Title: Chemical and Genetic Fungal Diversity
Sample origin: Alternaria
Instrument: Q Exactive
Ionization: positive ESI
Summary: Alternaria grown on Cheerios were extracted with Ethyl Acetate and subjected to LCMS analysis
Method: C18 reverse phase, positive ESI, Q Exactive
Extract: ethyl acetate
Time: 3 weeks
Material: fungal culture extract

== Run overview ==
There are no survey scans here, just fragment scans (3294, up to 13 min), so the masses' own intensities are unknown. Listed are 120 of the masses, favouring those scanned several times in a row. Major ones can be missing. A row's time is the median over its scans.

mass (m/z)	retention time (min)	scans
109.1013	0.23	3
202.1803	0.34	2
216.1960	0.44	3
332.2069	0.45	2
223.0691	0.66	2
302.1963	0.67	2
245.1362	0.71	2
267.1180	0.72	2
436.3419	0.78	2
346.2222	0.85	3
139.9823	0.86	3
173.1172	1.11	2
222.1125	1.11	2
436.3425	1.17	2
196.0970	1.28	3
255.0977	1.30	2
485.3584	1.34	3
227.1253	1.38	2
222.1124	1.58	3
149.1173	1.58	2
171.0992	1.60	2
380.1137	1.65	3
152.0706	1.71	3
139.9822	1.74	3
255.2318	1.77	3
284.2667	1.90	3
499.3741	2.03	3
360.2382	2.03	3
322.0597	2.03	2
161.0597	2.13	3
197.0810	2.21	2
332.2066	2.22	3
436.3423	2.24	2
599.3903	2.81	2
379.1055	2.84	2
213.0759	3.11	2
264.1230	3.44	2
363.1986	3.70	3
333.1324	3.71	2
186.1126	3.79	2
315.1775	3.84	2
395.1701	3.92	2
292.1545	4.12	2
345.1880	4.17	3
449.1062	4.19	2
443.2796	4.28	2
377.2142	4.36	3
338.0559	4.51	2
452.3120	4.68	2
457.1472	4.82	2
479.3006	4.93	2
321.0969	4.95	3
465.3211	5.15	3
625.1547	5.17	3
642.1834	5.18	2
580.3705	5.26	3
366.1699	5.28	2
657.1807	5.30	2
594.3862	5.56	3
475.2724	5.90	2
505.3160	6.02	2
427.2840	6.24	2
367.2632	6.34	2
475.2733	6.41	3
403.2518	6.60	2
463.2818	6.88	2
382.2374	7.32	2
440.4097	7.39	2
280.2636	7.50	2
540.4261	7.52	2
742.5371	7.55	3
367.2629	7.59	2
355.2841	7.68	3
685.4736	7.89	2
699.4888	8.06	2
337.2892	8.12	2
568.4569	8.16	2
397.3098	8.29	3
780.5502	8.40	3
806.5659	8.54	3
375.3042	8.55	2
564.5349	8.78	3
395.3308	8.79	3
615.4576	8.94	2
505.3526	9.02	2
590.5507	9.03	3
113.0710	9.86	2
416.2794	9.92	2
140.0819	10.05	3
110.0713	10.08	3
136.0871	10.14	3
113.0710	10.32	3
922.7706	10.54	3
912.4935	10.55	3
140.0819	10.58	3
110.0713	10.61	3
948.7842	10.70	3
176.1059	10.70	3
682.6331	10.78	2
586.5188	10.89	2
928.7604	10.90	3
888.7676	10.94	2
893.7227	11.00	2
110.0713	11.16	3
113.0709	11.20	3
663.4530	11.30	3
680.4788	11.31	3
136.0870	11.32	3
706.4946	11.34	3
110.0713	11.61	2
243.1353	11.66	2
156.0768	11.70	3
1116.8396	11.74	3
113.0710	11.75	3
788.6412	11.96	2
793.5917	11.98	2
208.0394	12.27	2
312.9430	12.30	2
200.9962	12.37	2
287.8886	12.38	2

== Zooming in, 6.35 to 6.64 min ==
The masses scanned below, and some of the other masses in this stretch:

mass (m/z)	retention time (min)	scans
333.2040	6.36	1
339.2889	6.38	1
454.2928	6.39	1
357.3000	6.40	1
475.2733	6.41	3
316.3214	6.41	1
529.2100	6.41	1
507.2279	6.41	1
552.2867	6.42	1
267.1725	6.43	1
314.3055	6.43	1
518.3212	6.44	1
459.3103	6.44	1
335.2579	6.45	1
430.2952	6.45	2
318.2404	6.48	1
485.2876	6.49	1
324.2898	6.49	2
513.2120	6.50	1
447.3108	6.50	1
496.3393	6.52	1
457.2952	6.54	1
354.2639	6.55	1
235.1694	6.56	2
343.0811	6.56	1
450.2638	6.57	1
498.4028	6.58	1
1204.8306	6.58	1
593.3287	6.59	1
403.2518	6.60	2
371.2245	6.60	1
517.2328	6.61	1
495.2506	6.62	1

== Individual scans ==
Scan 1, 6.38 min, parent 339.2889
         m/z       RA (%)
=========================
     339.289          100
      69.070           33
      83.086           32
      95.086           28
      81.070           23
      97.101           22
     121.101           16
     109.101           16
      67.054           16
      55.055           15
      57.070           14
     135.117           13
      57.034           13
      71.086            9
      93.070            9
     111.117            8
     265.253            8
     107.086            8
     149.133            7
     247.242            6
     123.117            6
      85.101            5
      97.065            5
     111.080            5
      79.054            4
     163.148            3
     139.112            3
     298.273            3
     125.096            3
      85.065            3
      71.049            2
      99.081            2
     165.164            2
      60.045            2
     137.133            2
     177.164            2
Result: The ion is C21H39O3+. Likely class: Glycerolipids.
Peaks:
m/z 339.289 precursor
m/z 265.253 C18H33O+ (loss of C3H6O2)
m/z 247.242 C18H31+ (loss of C3H8O3)
m/z 177.164 C13H21+
m/z 165.164 C12H21+
m/z 163.148 C12H19+
m/z 149.133 C11H17+
m/z 139.112 C9H15O+
m/z 137.133 C10H17+
m/z 135.117 C10H15+
m/z 125.096 C8H13O+
m/z 123.117 C9H15+
m/z 121.101 C9H13+
m/z 111.117 C8H15+
m/z 111.080 C7H11O+
m/z 109.101 C8H13+
m/z 107.086 C8H11+
m/z 99.081 C6H11O+
m/z 97.101 C7H13+
m/z 97.065 C6H9O+
m/z 95.086 C7H11+
m/z 93.070 C7H9+
m/z 85.101 C6H13+
m/z 85.065 C5H9O+
m/z 83.086 C6H11+
m/z 81.070 C6H9+
m/z 79.054 C6H7+
m/z 71.086 C5H11+
m/z 71.049 C4H7O+
m/z 69.070 C5H9+
m/z 67.054 C5H7+
m/z 57.070 C4H9+
m/z 57.034 C3H5O+
m/z 55.055 C4H7+

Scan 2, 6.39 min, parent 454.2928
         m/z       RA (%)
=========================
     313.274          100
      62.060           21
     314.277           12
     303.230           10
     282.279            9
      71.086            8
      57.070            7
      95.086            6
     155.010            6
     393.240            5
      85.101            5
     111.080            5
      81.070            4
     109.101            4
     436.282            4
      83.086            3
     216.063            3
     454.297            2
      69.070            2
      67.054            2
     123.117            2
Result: Fragments are those of a lysophosphatidylethanolamine. Mass fits LPE 16:0, C21H44NO7P, as [M+H]+. Branching and the place of the chain on the backbone are not determined.
Peaks:
m/z 454.297 precursor
m/z 393.240 C19H38O6P+ (loss of C2H7NO)
m/z 313.274 C19H37O3+
m/z 282.279 C18H36NO+
m/z 155.010 C3H8O5P+
m/z 111.080 C7H11O+
m/z 95.086 C7H11+
m/z 85.101 C6H13+
m/z 71.086 C5H11+
m/z 62.060 C2H8NO+
m/z 57.070 C4H9+

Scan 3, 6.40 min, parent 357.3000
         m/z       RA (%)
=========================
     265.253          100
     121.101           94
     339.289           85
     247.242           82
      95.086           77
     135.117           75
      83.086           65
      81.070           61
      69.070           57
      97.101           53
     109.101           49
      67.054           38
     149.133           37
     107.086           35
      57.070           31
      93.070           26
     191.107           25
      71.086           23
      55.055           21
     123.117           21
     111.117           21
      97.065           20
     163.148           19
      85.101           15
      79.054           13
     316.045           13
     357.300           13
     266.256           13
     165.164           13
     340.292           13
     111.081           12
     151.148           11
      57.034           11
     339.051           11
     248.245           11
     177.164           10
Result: C21H40O4, seen as [M+H]+: MG 18:1. Double-bond position and branching are not determined.
Peaks:
m/z 357.300 precursor
m/z 339.289 C21H39O3+ (loss of H2O)
m/z 265.253 C18H33O+ (loss of C3H8O3)
m/z 247.242 C18H31+
m/z 177.164 C13H21+
m/z 165.164 C12H21+
m/z 163.148 C12H19+
m/z 151.148 C11H19+
m/z 149.133 C11H17+
m/z 135.117 C10H15+
m/z 123.117 C9H15+
m/z 121.101 C9H13+
m/z 111.117 C8H15+
m/z 111.081 C7H11O+
m/z 109.101 C8H13+
m/z 107.086 C8H11+
m/z 97.101 C7H13+
m/z 97.065 C6H9O+
m/z 95.086 C7H11+
m/z 93.070 C7H9+
m/z 85.101 C6H13+
m/z 83.086 C6H11+
m/z 81.070 C6H9+
m/z 79.054 C6H7+
m/z 71.086 C5H11+
m/z 69.070 C5H9+
m/z 67.054 C5H7+
m/z 57.070 C4H9+
m/z 57.034 C3H5O+
m/z 55.055 C4H7+

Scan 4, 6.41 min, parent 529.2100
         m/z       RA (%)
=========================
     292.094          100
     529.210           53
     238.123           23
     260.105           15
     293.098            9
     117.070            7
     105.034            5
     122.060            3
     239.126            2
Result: Level 2: Asperphenamate | C32H30N2O4 | [M+Na]+ | O=C(NC(COC(=O)C(Cc1ccccc1)NC(=O)c1ccccc1)Cc1ccccc1)c1ccccc1.
Peaks:
m/z 529.210 precursor
m/z 292.094 C16H15NNaO3+
m/z 260.105 C16H15NNaO+
m/z 238.123 C16H16NO+ from *CC(Cc1ccccc1)NC(=O)c1ccccc1
m/z 122.060 C7H8NO+ from *NC(=O)c1ccccc1
m/z 117.070 C9H9+
m/z 105.034 C7H5O+ benzoyl

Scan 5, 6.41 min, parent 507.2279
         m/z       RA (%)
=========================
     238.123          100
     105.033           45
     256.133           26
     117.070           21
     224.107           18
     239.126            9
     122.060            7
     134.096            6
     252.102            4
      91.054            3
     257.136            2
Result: Elutes with scan 4, and the two masses fit one molecule, C32H30N2O4, as [M+Na]+ there and [M+H]+ here. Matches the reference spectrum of Asperphenamate. Formula C32H30N2O4, ion [M+H]+, structure c1ccc(C(=O)NC(Cc2ccccc2)C(=O)OCC(Cc2ccccc2)NC(=O)c2ccccc2)cc1. Stereochemistry is not determined.
Peaks:
m/z 256.133 C16H18NO2+
m/z 252.102 C16H14NO2+
m/z 238.123 C16H16NO+ from *CC(Cc1ccccc1)NC(=O)c1ccccc1
m/z 224.107 C15H14NO+ from *C(Cc1ccccc1)NC(=O)c1ccccc1
m/z 134.096 C9H12N+
m/z 122.060 C7H8NO+ from *NC(=O)c1ccccc1
m/z 117.070 C9H9+
m/z 105.033 C7H5O+ benzoyl

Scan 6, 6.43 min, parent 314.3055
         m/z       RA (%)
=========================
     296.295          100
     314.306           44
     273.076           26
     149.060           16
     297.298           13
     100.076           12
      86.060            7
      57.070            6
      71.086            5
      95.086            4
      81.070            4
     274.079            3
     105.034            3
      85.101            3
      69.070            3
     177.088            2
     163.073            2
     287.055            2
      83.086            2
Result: Likely formula C19H39NO2 ([M+H]+, ion C19H40NO2+).
Peaks:
m/z 314.306 precursor
m/z 296.295 C19H38NO+ (loss of H2O)
m/z 100.076 C5H10NO+
m/z 95.086 C7H11+
m/z 86.060 C4H8NO+
m/z 71.086 C5H11+
m/z 57.070 C4H9+

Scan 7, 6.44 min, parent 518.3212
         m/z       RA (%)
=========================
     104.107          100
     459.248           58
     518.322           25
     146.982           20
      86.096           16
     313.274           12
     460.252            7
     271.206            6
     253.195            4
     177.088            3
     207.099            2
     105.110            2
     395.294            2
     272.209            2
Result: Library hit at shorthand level: LPC 16:0 | C24H50NO7P | [M+Na]+. The spectrum gives chain length, not branching or attachment site.
Peaks:
m/z 518.322 precursor
m/z 459.248 C21H41NaO7P+ (loss of C3H9N)
m/z 313.274 C19H37O3+
m/z 146.982 C2H5NaO4P+
m/z 104.107 C5H14NO+
m/z 86.096 C5H12N+

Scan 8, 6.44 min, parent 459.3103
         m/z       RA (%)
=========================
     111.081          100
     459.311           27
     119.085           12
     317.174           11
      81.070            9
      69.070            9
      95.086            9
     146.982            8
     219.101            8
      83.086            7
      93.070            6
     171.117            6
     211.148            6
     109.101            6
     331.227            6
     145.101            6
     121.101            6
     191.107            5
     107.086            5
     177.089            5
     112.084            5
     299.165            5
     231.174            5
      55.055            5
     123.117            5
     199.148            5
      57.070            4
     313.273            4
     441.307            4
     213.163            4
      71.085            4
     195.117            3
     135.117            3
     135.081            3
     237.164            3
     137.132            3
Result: The ion is C28H43O5+.
Peaks:
m/z 459.311 precursor
m/z 331.227 C21H31O3+
m/z 317.174 C19H25O4+
m/z 299.165 C19H23O3+
m/z 231.174 C16H23O+
m/z 219.101 C13H15O3+
m/z 211.148 C16H19+
m/z 199.148 C15H19+
m/z 191.107 C12H15O2+
m/z 171.117 C13H15+
m/z 145.101 C11H13+
m/z 123.117 C9H15+
m/z 121.101 C9H13+
m/z 119.085 C9H11+
m/z 111.081 C7H11O+
m/z 109.101 C8H13+
m/z 107.086 C8H11+
m/z 95.086 C7H11+
m/z 93.070 C7H9+
m/z 83.086 C6H11+
m/z 81.070 C6H9+
m/z 69.070 C5H9+
m/z 57.070 C4H9+
m/z 55.055 C4H7+

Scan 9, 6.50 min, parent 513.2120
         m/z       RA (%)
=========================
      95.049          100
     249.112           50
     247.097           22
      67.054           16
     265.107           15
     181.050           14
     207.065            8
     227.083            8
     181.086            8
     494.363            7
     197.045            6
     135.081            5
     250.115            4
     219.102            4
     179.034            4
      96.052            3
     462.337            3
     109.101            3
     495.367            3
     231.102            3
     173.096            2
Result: The ion is C28H33O9+.
Peaks:
m/z 265.107 C14H17O5+
m/z 249.112 C14H17O4+
m/z 247.097 C14H15O4+
m/z 219.102 C13H15O3+
m/z 207.065 C11H11O4+
m/z 197.045 C9H9O5+
m/z 181.086 C10H13O3+
m/z 181.050 C9H9O4+
m/z 135.081 C9H11O+
m/z 95.049 C6H7O+
m/z 67.054 C5H7+

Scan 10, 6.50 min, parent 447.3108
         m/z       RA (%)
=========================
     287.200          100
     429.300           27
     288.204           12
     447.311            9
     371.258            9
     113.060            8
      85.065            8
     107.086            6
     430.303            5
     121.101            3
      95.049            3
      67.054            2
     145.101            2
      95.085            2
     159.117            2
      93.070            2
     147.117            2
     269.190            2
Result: The ion is C27H43O5+.
Peaks:
m/z 447.311 precursor
m/z 429.300 C27H41O4+ (loss of H2O)
m/z 371.258 C24H35O3+ (loss of C3H8O2)
m/z 287.200 C19H27O2+
m/z 113.060 C6H9O2+
m/z 107.086 C8H11+
m/z 85.065 C5H9O+

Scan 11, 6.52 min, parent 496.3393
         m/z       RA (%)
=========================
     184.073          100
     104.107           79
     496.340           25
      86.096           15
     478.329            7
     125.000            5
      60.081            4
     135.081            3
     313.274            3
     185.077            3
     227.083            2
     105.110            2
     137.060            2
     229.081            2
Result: Elutes with scan 7, and together they fit one molecule, C24H50NO7P, as [M+Na]+ there and [M+H]+ here. [M+H]+ of LPC 16:0, C24H50NO7P (rule-based lipid annotation).
Peaks:
m/z 496.340 precursor
m/z 478.329 C24H49NO6P+ (loss of H2O)
m/z 184.073 C5H15NO4P+
m/z 125.000 C2H6O4P+
m/z 104.107 C5H14NO+
m/z 86.096 C5H12N+
m/z 60.081 C3H10N+

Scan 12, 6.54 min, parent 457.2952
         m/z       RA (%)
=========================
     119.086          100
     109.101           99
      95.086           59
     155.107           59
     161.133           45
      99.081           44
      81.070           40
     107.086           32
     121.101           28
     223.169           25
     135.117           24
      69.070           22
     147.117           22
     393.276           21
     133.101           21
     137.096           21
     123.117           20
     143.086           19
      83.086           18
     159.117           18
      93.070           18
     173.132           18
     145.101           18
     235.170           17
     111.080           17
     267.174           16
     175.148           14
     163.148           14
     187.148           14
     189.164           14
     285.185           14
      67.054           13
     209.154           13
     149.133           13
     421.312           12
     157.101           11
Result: The ion is C28H41O5+.
Peaks:
m/z 285.185 C19H25O2+
m/z 267.174 C19H23O+
m/z 235.170 C15H23O2+
m/z 223.169 C14H23O2+
m/z 209.154 C13H21O2+
m/z 189.164 C14H21+
m/z 187.148 C14H19+
m/z 175.148 C13H19+
m/z 173.132 C13H17+
m/z 163.148 C12H19+
m/z 161.133 C12H17+
m/z 159.117 C12H15+
m/z 157.101 C12H13+
m/z 155.107 C9H15O2+
m/z 149.133 C11H17+
m/z 147.117 C11H15+
m/z 145.101 C11H13+
m/z 143.086 C11H11+
m/z 137.096 C9H13O+
m/z 135.117 C10H15+
m/z 133.101 C10H13+
m/z 123.117 C9H15+
m/z 121.101 C9H13+
m/z 119.086 C9H11+
m/z 111.080 C7H11O+
m/z 109.101 C8H13+
m/z 107.086 C8H11+
m/z 99.081 C6H11O+
m/z 95.086 C7H11+
m/z 93.070 C7H9+
m/z 83.086 C6H11+
m/z 81.070 C6H9+
m/z 69.070 C5H9+
m/z 67.054 C5H7+

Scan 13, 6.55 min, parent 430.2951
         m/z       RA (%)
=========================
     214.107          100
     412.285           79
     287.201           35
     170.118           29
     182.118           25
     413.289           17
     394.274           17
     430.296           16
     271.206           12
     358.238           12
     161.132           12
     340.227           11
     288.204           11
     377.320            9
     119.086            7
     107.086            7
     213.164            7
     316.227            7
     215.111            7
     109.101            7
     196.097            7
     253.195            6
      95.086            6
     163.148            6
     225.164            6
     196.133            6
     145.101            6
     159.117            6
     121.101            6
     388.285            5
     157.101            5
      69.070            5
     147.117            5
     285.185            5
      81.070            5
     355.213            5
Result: Level 3: C26H39NO4 | [M+H]+ | C(C)(CC)c1c(O)c(C(=O)C2C3C(C)CC(C)CC3C=CC2C2(C)OC2C)c(O)n1C or isomer.
Peaks:
m/z 430.296 precursor
m/z 412.285 C26H38NO3+ (loss of H2O)
m/z 394.274 C26H36NO2+ (loss of 2 H2O)
m/z 388.285 C24H38NO3+ (loss of C2H2O)
m/z 358.238 C22H32NO3+ (loss of C4H8O)
m/z 340.227 C22H30NO2+ (loss of C4H10O2)
m/z 316.227 C20H30NO2+
m/z 285.185 C19H25O2+
m/z 225.164 C17H21+
m/z 214.107 C10H16NO4+
m/z 213.164 C16H21+
m/z 196.133 C11H18NO2+
m/z 196.097 C10H14NO3+
m/z 182.118 C10H16NO2+
m/z 170.118 C9H16NO2+
m/z 163.148 C12H19+
m/z 161.132 C12H17+
m/z 159.117 C12H15+
m/z 147.117 C11H15+
m/z 145.101 C11H13+
m/z 121.101 C9H13+
m/z 119.086 C9H11+
m/z 109.101 C8H13+
m/z 107.086 C8H11+
m/z 95.086 C7H11+
m/z 81.070 C6H9+
m/z 69.070 C5H9+

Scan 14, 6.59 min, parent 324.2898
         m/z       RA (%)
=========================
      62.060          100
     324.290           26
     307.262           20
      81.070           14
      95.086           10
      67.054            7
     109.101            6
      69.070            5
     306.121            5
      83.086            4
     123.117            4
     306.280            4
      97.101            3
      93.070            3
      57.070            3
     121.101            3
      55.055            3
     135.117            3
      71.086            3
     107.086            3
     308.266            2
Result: [M+H]+ of NAE 18:2, C20H37NO2.
Peaks:
m/z 324.290 precursor
m/z 307.262 C20H35O2+ (loss of NH3)
m/z 109.101 C8H13+
m/z 95.086 C7H11+
m/z 83.086 C6H11+
m/z 81.070 C6H9+
m/z 69.070 C5H9+
m/z 67.054 C5H7+
m/z 62.060 C2H8NO+

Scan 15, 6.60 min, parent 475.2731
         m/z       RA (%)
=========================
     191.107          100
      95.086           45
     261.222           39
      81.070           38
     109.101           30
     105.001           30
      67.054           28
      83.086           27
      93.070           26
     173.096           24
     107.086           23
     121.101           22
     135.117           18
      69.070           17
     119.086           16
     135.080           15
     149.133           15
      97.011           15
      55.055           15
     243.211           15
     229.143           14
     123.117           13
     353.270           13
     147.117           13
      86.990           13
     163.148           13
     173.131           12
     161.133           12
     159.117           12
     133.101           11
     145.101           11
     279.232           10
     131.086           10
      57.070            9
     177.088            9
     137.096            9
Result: Ranked ion formulas (unconfirmed): C24H43O7S+ 0.38. Small ions: 163.148 C12H19+, 161.133 C12H17+, 159.117 C12H15+, 149.133 C11H17+, 147.117 C11H15+, 145.101 C11H13+, 137.096 C9H13O+, 135.117 C10H15+, 135.080 C9H11O+, 133.101 C10H13+, 131.086 C10H11+, 123.117 C9H15+, 121.101 C9H13+, 119.086 C9H11+, 109.101 C8H13+, 107.086 C8H11+, 95.086 C7H11+, 93.070 C7H9+, 83.086 C6H11+, 81.070 C6H9+, 69.070 C5H9+, 67.054 C5H7+, 57.070 C4H9+, 55.055 C4H7+.

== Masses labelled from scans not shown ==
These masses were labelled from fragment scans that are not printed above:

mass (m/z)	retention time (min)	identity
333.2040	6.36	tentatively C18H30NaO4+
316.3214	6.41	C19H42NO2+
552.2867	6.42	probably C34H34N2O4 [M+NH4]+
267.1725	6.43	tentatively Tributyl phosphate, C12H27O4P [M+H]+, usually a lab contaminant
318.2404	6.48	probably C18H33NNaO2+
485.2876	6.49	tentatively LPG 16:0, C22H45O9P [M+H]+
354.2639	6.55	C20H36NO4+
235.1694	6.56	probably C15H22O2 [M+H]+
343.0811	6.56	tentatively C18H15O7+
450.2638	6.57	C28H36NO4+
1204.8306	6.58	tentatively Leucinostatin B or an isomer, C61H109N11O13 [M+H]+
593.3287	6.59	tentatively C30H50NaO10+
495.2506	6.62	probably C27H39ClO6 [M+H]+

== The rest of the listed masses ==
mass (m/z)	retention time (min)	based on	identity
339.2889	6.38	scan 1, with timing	probably [M+H-H2O]+ of the molecule that gives 357.3000 (putatively MG 18:1)
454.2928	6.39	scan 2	LPE 16:0, C21H44NO7P [M+H]+
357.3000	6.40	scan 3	putatively MG 18:1, C21H40O4 [M+H]+
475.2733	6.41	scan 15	unlabelled
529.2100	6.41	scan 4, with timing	probably [M+Na]+ of the molecule that gives 507.2279 (putatively Asperphenamate)
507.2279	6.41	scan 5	putatively Asperphenamate, C32H30N2O4 [M+H]+
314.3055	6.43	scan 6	probably C19H39NO2 [M+H]+
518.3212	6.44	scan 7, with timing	probably [M+Na]+ of the molecule that gives 496.3393 (LPC 16:0)
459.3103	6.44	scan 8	C28H43O5+
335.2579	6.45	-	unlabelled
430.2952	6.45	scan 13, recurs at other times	tentatively CCC(C)c1c(O)c(C(=O)C2C3C(C)CC(C)CC3C=CC2C2(C)OC2C)c(O)n1C or an isomer, C26H39NO4 [M+H]+ (perhaps background, or a peak's tail)
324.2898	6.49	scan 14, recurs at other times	NAE 18:2, C20H37NO2 [M+H]+ (perhaps background, or a peak's tail)
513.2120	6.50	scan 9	C28H33O9+
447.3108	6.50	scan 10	C27H43O5+
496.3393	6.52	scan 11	LPC 16:0, C24H50NO7P [M+H]+
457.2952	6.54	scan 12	C28H41O5+
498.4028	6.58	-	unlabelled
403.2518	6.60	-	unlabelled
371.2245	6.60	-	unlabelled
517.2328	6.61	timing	probably [M+Na]+ of the molecule that gives 495.2506 (C27H39ClO6)

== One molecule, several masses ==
- At 6.40 min, 2 masses probably come from one molecule, putatively MG 18:1 (C21H40O4): 357.3000 [M+H]+ and 339.2889 [M+H-H2O]+.
- At 6.41 min, 2 masses probably come from one molecule, putatively Asperphenamate (C32H30N2O4): 507.2279 [M+H]+ and 529.2100 [M+Na]+.
- At 6.52 min, 2 masses probably come from one molecule, LPC 16:0 (C24H50NO7P): 496.3393 [M+H]+ and 518.3212 [M+Na]+.
- At 6.62 min, 2 masses probably come from one molecule, C27H39ClO6: 495.2506 [M+H]+ and 517.2328 [M+Na]+.